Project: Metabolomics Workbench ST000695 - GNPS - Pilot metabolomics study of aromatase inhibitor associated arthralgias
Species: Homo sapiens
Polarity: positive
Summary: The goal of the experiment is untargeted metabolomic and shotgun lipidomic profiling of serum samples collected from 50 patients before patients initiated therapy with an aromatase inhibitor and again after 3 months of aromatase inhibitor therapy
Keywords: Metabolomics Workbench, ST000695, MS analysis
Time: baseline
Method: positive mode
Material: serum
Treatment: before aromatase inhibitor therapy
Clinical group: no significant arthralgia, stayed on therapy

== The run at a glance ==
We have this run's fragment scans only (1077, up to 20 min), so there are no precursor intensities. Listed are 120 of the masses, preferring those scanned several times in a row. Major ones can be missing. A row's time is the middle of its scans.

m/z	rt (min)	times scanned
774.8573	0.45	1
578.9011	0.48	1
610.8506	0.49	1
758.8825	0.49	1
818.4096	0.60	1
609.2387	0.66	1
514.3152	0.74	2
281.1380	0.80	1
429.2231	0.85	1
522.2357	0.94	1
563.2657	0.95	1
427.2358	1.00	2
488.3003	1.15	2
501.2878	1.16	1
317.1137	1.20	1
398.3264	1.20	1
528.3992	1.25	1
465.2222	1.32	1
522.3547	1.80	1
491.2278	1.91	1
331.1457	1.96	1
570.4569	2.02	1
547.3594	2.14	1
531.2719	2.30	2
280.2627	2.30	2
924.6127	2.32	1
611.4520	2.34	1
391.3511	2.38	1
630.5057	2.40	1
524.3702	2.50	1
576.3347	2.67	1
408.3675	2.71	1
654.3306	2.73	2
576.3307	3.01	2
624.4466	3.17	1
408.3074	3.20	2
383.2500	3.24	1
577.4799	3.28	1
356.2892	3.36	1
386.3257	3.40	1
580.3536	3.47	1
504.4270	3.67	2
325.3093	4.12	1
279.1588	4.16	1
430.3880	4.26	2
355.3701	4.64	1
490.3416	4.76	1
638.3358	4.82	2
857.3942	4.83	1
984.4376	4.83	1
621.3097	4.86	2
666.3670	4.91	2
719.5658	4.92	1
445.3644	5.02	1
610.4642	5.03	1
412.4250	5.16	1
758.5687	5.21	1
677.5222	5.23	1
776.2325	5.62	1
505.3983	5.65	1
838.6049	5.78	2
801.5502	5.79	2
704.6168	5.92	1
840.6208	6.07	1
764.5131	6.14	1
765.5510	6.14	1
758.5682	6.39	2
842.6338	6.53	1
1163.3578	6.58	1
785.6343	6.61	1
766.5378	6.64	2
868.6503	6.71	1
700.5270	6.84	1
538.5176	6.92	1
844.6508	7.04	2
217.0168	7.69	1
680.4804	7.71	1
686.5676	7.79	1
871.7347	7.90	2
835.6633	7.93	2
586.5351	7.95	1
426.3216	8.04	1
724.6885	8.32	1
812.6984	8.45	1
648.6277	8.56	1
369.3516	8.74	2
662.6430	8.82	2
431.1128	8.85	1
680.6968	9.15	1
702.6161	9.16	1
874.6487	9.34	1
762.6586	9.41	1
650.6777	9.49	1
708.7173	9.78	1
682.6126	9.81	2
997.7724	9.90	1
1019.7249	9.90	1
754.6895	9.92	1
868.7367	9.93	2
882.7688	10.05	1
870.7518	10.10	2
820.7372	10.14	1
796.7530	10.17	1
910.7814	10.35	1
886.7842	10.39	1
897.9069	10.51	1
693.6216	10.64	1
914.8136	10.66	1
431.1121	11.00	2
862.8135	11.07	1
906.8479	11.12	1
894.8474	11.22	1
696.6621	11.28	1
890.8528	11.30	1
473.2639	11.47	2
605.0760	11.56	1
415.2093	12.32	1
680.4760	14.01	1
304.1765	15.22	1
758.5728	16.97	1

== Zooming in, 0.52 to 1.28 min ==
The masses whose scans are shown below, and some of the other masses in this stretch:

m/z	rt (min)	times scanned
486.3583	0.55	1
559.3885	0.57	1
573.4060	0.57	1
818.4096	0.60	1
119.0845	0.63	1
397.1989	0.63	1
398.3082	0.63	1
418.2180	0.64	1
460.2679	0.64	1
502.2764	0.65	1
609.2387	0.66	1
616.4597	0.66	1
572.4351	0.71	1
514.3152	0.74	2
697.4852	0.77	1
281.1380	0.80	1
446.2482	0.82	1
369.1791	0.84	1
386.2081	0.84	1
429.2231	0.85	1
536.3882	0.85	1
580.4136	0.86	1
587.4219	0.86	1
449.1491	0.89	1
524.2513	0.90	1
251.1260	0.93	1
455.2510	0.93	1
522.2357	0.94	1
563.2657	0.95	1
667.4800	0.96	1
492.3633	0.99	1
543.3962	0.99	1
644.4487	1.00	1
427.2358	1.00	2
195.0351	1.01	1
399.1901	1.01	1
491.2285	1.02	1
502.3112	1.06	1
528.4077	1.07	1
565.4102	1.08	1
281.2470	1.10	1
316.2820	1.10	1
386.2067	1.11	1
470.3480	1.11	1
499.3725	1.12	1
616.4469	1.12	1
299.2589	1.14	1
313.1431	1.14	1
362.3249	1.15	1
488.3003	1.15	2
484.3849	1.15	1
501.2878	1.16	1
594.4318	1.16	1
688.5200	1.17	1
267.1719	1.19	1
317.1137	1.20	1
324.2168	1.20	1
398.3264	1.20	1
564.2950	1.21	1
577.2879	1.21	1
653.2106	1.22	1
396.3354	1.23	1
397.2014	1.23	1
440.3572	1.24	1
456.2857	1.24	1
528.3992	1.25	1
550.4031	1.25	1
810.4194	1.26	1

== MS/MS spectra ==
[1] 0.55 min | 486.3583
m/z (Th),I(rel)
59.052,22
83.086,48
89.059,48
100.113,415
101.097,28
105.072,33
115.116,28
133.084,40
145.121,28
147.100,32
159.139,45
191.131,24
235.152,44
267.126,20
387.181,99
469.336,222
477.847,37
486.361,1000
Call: Low-mass fragments fit 101.097 C6H13O+, 100.113 C6H14N+, 89.059 C4H9O2+, 83.086 C6H11+.

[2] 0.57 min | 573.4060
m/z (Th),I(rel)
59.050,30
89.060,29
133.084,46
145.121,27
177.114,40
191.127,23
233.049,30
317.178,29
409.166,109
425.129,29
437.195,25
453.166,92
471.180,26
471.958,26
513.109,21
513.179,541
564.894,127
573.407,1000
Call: Low-mass fragments fit 89.060 C4H9O2+, 59.050 C3H7O+.

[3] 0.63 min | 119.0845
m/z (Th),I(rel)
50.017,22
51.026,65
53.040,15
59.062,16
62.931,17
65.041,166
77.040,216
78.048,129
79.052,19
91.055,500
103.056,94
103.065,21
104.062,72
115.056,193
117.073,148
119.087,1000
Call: Low-mass fragments fit 91.055 C7H7+.

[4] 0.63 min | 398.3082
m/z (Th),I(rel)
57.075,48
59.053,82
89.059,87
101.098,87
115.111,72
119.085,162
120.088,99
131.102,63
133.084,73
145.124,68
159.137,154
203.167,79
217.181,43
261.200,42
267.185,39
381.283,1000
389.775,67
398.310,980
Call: Mass differences fit NH3 to 381.283. Low-mass fragments fit 89.059 C4H9O2+.

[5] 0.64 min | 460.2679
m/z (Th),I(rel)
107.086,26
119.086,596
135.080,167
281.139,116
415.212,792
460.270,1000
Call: Ion formula probably C26H38NO6+. (p = 0.59).
Peak formulas, by exact mass: m/z 460.270 C26H38NO6+ (precursor); m/z 415.212 C24H31O6+; m/z 281.139 C15H21O5+; m/z 135.080 C9H11O+; m/z 119.086 C9H11+

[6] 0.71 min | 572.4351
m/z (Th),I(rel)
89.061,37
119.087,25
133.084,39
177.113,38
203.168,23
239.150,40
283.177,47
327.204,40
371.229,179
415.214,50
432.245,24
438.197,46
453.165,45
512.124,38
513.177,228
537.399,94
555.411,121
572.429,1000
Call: Mass differences fit NH3 to 555.411, H2O + NH3 to 537.399. Low-mass fragments fit 89.061 C4H9O2+.

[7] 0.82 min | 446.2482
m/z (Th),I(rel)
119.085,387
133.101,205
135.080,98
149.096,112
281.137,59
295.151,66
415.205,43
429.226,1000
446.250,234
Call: Formula candidates: C20H36N3O8+, score 0.12. Mass differences fit NH3 to 429.226.

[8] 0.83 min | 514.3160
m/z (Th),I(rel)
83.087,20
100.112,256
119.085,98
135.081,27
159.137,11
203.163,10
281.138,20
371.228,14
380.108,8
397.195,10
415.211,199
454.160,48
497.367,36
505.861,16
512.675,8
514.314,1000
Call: Formula candidates: C30H44NO6+, score 0.51. Assuming C30H44NO6+: fragments: 415.211 C24H31O6+, 281.138 C15H21O5+, 159.137 C9H19O2+, 135.081 C9H11O+, 119.085 C9H11+, 100.112 C6H14N+, 83.087 C6H11+.

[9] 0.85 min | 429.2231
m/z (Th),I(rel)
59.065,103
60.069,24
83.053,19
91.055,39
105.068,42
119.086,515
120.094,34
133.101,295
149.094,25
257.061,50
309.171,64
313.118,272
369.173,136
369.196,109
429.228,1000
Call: Ion formula probably C25H33O6+. (p = 0.72).
Chance of each structure for C25H32O6 [M+H]+: Cc1ccc(C2OC3COC(c4ccc(C(C)C)cc4)OC3C(C(O)CO)O2)cc1C 0.12; Cc1ccc(C2OCC3OC(c4ccc(C(C)C)cc4)OC(C(O)CO)C3O2)cc1C 0.06; something else 0.82
Peak formulas, by exact mass: m/z 429.228 C25H33O6+ (precursor); m/z 369.173 C22H25O5+; m/z 309.171 C17H25O5+; m/z 133.101 C10H13+; m/z 119.086 C9H11+; m/z 91.055 C7H7+

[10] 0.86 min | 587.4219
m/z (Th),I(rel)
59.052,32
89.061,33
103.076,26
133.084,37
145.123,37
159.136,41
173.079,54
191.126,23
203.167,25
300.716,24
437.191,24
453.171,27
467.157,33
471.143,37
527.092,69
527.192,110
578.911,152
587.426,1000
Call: Low-mass fragments fit 103.076 C5H11O2+, 89.061 C4H9O2+.

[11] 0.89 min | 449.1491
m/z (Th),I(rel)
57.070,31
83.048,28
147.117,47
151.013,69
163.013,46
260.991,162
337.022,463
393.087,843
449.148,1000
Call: Ion formula probably C19H31O8P2+. A better scan would help confirm this. (p = 0.69).
Chance of each structure for C19H30O8P2 [M+H]+: CC(C)(C)c1ccc(OP2(=O)OCC3(COP(=O)(O)OC3)CO2)c(C(C)(C)C)c1 0.32; something else 0.68
Peak formulas, by exact mass: m/z 449.148 C19H31O8P2+ (precursor); m/z 393.087 C15H23O8P2+; m/z 337.022 C11H15O8P2+; m/z 260.991 C5H11O8P2+; m/z 147.117 C11H15+

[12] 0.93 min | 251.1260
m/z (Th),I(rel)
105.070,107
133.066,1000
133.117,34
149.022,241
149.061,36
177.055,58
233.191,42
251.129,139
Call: Ion C14H19O4+, likely [M+H]+ of C14H18O4; structure open. (p = 0.80). Likely class: Benzene and substituted derivatives.
Peak formulas, by exact mass: m/z 251.129 C14H19O4+ (precursor); m/z 177.055 C10H9O3+; m/z 133.066 C9H9O+; m/z 105.070 C8H9+

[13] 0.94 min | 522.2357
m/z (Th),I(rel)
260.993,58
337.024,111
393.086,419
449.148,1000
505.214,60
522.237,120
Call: Formula candidates: C23H40NO10S+, score 0.37.

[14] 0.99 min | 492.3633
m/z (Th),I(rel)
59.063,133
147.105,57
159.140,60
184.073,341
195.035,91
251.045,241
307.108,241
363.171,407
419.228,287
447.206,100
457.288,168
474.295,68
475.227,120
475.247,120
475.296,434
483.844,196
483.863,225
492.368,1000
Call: Unassigned.

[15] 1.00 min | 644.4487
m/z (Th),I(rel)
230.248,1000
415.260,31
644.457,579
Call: Formula candidates: C38H62NO7+, score 0.19; C36H63NNaO7+, score 0.09.

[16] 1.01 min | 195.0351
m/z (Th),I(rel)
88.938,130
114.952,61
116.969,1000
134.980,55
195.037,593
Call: Reads as inorganic or metal-containing ion. (p = 0.80)

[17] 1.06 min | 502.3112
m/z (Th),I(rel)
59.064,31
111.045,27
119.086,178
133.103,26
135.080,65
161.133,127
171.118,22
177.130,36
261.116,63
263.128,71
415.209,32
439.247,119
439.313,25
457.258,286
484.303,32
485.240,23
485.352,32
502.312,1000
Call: Mass differences fit H2O to 484.303. Low-mass fragments fit 171.118 C13H15+, 161.133 C12H17+, 119.086 C9H11+, 111.045 C6H7O2+.

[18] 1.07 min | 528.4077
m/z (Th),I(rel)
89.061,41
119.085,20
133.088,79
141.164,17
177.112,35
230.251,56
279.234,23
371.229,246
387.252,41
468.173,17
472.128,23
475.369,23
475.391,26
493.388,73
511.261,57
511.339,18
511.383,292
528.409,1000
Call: Ion formula probably C26H58NO9+. (p = 0.88). Likely class: Organooxygen compounds. A better scan would help confirm this.
Peak formulas, by exact mass: m/z 528.409 C26H58NO9+ (precursor); m/z 511.383 C26H55O9+; m/z 371.229 C16H35O9+; m/z 279.234 C18H31O2+; m/z 177.112 C8H17O4+; m/z 141.164 C10H21+; m/z 119.085 C9H11+; m/z 89.061 C4H9O2+

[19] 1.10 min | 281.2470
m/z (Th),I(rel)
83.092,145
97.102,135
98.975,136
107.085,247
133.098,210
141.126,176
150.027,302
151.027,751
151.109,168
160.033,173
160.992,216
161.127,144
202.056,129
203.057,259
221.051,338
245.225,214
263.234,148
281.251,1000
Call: Low-mass fragments fit 107.085 C8H11+, 97.102 C7H13+.

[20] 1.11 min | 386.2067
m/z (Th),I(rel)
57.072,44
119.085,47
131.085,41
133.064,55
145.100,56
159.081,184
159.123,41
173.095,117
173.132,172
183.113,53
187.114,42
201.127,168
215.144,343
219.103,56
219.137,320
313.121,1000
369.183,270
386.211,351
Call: Formula candidates: C21H28N3O4+, score 0.86. Assuming C21H28N3O4+: fragment formulas: 369.183 C21H25N2O4+, 313.121 C17H17N2O4+, 219.137 C14H19O2+, 219.103 C13H15O3+, 215.144 C15H19O+, 187.114 C13H15O+, 183.113 C9H15N2O2+, 173.132 C13H17+, 173.095 C12H13O+, 159.081 C11H11O+, 145.100 C11H13+, 133.064 C9H9O+, 131.085 C10H11+, 119.085 C9H11+. Mass differences fit NH3 to 369.183.

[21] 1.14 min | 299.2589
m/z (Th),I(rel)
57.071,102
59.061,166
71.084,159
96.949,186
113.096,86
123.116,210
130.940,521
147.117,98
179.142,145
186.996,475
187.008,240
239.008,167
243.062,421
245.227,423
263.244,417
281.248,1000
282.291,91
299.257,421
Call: Ion C18H35O3+, likely [M+H]+ of C18H34O3; structure open.

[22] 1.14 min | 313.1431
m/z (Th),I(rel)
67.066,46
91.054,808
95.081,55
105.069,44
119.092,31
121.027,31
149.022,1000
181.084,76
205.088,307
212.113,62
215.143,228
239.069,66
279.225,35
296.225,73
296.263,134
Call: Composition C19H21O4+; not identified further. (p = 0.98). Likely class: Benzene and substituted derivatives. A better scan would help confirm this.
Peak formulas, by exact mass: m/z 239.069 C15H11O3+; m/z 215.143 C15H19O+; m/z 205.088 C12H13O3+; m/z 91.054 C7H7+

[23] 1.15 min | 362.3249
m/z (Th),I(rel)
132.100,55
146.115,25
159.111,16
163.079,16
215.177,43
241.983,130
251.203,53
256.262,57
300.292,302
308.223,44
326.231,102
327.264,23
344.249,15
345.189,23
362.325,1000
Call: Ion formula probably C20H44NO4+.

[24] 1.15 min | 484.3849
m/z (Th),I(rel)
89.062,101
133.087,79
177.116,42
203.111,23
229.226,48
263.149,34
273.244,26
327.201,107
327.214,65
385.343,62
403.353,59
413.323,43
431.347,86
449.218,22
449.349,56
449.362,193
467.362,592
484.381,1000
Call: Tentatively CCCCCCCCCCOCCOCCOCCOCCOCCOCCOCCO or a related isomer (C24H50O8, [M+NH4]+). (p = 0.58).
Peak formulas, by exact mass: m/z 484.381 C24H54NO8+ (precursor); m/z 467.362 C24H51O8+; m/z 449.349 C24H49O7+; m/z 327.201 C14H31O8+; m/z 263.149 C12H23O6+; m/z 133.087 C6H13O3+

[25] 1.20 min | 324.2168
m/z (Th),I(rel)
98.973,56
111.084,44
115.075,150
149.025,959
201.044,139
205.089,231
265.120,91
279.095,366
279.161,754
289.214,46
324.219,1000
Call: Ion formula probably C18H30NO4+. A better scan would help confirm this.

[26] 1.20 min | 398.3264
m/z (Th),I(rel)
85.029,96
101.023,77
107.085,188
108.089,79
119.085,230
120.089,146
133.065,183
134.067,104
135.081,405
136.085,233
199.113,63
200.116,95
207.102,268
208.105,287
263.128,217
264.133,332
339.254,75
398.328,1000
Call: Ion formula probably C23H44NO4+. (p = 0.57).
Peak formulas, by exact mass: m/z 398.328 C23H44NO4+ (precursor); m/z 339.254 C20H35O4+; m/z 207.102 C12H15O3+; m/z 199.113 C14H15O+; m/z 135.081 C9H11O+; m/z 133.065 C9H9O+; m/z 119.085 C9H11+; m/z 107.085 C8H11+; m/z 101.023 C4H5O3+; m/z 85.029 C4H5O2+

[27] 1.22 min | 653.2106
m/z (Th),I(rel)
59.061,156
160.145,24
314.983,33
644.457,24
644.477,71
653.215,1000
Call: Low-mass fragments fit 160.145 C7H18N3O+, 59.061 C2H7N2+.

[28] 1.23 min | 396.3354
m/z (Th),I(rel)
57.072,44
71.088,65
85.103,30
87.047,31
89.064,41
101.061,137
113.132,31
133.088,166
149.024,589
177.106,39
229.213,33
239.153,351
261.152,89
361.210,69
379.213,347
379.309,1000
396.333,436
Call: Mass differences fit NH3 to 379.309. Low-mass fragments fit 101.061 C5H9O2+.

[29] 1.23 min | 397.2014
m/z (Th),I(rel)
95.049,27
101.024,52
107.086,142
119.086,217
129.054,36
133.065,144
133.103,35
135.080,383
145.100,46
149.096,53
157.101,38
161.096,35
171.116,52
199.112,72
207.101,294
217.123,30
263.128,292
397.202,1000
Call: Ion formula probably C24H29O5+. (p = 0.58).
Chance of each structure for C24H30O6 [M+H-H2O]+: Dimethyldibenzylidene sorbitol, Cc1ccc(C2OC3COC(c4ccc(C)c(C)c4)OC3C(C(O)CO)O2)cc1C 0.10; Cc1cc(C)cc(C2OC3COC(c4cc(C)cc(C)c4)OC3C(C(O)CO)O2)c1 0.03; something else 0.87
Peak formulas, by exact mass: m/z 397.202 C24H29O5+ (precursor); m/z 263.128 C15H19O4+; m/z 217.123 C14H17O2+; m/z 207.101 C12H15O3+; m/z 199.112 C14H15O+; m/z 161.096 C11H13O+; m/z 157.101 C12H13+; m/z 149.096 C10H13O+; m/z 145.100 C11H13+; m/z 135.080 C9H11O+; m/z 133.103 C10H13+; m/z 133.065 C9H9O+; m/z 129.054 C6H9O3+; m/z 119.086 C9H11+; m/z 107.086 C8H11+; m/z 101.024 C4H5O3+; m/z 95.049 C6H7O+

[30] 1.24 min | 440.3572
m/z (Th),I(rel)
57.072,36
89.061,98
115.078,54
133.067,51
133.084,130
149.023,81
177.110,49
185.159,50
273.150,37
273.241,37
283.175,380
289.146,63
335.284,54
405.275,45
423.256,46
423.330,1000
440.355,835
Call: Ion C22H50NO7+, likely [M+NH4]+ of C22H46O7; structure open. (p = 0.89). Likely class: Organooxygen compounds. A better scan would help confirm this.
Chance of each structure for C22H46O7 [M+NH4]+: CCCCCCCCCCOCCOCCOCCOCCOCCOCCO 0.34; CCCCCCCCC(C)OCCOCCOCCOCCOCCOCCO (in silico) 0.04; CCCCCC(CCC)COCCOCCOCCOCCOCCOCCO 0.04; something else 0.58
Peak formulas, by exact mass: m/z 440.355 C22H50NO7+ (precursor); m/z 423.330 C22H47O7+; m/z 283.175 C12H27O7+; m/z 89.061 C4H9O2+

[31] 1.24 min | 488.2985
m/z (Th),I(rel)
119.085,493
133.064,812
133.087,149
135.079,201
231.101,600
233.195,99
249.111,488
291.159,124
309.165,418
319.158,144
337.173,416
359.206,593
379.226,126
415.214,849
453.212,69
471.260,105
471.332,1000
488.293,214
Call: Ion formula probably C28H42NO6+. A better scan would help confirm this.

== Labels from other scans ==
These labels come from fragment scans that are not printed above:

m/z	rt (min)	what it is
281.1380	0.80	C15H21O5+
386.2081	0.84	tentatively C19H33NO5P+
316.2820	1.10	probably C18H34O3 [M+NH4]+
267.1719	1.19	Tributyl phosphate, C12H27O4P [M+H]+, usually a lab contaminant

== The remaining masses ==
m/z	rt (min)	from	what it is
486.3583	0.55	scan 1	unknown
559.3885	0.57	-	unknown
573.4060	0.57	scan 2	unknown
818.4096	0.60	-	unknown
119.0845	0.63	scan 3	unknown
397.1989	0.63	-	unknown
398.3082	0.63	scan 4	unknown
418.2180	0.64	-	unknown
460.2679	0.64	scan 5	tentatively C26H38NO6+
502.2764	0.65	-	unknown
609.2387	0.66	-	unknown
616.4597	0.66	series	probably an ethoxylated polymer, in a series 44.026 Da apart in neutral mass
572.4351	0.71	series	probably an ethoxylated polymer, in a series 44.026 Da apart in neutral mass
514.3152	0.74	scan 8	unknown
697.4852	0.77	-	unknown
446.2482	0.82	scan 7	unknown
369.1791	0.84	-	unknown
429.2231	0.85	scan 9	tentatively C25H33O6+
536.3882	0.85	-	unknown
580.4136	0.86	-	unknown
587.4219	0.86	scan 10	unknown
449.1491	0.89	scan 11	tentatively C19H31O8P2+
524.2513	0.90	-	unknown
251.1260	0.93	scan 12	probably C14H18O4 [M+H]+
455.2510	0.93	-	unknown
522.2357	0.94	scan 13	unknown
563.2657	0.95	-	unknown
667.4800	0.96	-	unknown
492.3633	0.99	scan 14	unknown
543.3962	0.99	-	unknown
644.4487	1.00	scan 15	unknown
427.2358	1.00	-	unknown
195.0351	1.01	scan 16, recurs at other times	probably an inorganic or metal-containing ion (perhaps background, or a peak's tail)
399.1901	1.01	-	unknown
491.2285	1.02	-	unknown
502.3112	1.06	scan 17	unknown
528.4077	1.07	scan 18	tentatively C26H58NO9+, in a PEG-type series, so probably a contaminant
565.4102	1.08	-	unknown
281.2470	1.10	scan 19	unknown
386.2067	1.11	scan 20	unknown
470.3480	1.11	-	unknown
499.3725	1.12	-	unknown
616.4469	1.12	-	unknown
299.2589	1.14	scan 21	probably C18H34O3 [M+H]+
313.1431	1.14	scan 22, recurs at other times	probably C19H21O4+ (perhaps background, or a peak's tail)
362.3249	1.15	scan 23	tentatively C20H44NO4+
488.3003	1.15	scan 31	tentatively C28H42NO6+
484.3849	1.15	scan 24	tentatively CCCCCCCCCCOCCOCCOCCOCCOCCOCCOCCO or an isomer, C24H50O8 [M+NH4]+, usually a lab contaminant
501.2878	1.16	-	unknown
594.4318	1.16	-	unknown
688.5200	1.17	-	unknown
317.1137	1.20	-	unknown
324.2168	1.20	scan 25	tentatively C18H30NO4+
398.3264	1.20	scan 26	tentatively C23H44NO4+
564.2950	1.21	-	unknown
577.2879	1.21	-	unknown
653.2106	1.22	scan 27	unknown
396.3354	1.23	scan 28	unknown
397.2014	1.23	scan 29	tentatively C24H29O5+
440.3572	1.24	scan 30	probably C22H46O7 [M+NH4]+, in a PEG-type series, so probably a contaminant
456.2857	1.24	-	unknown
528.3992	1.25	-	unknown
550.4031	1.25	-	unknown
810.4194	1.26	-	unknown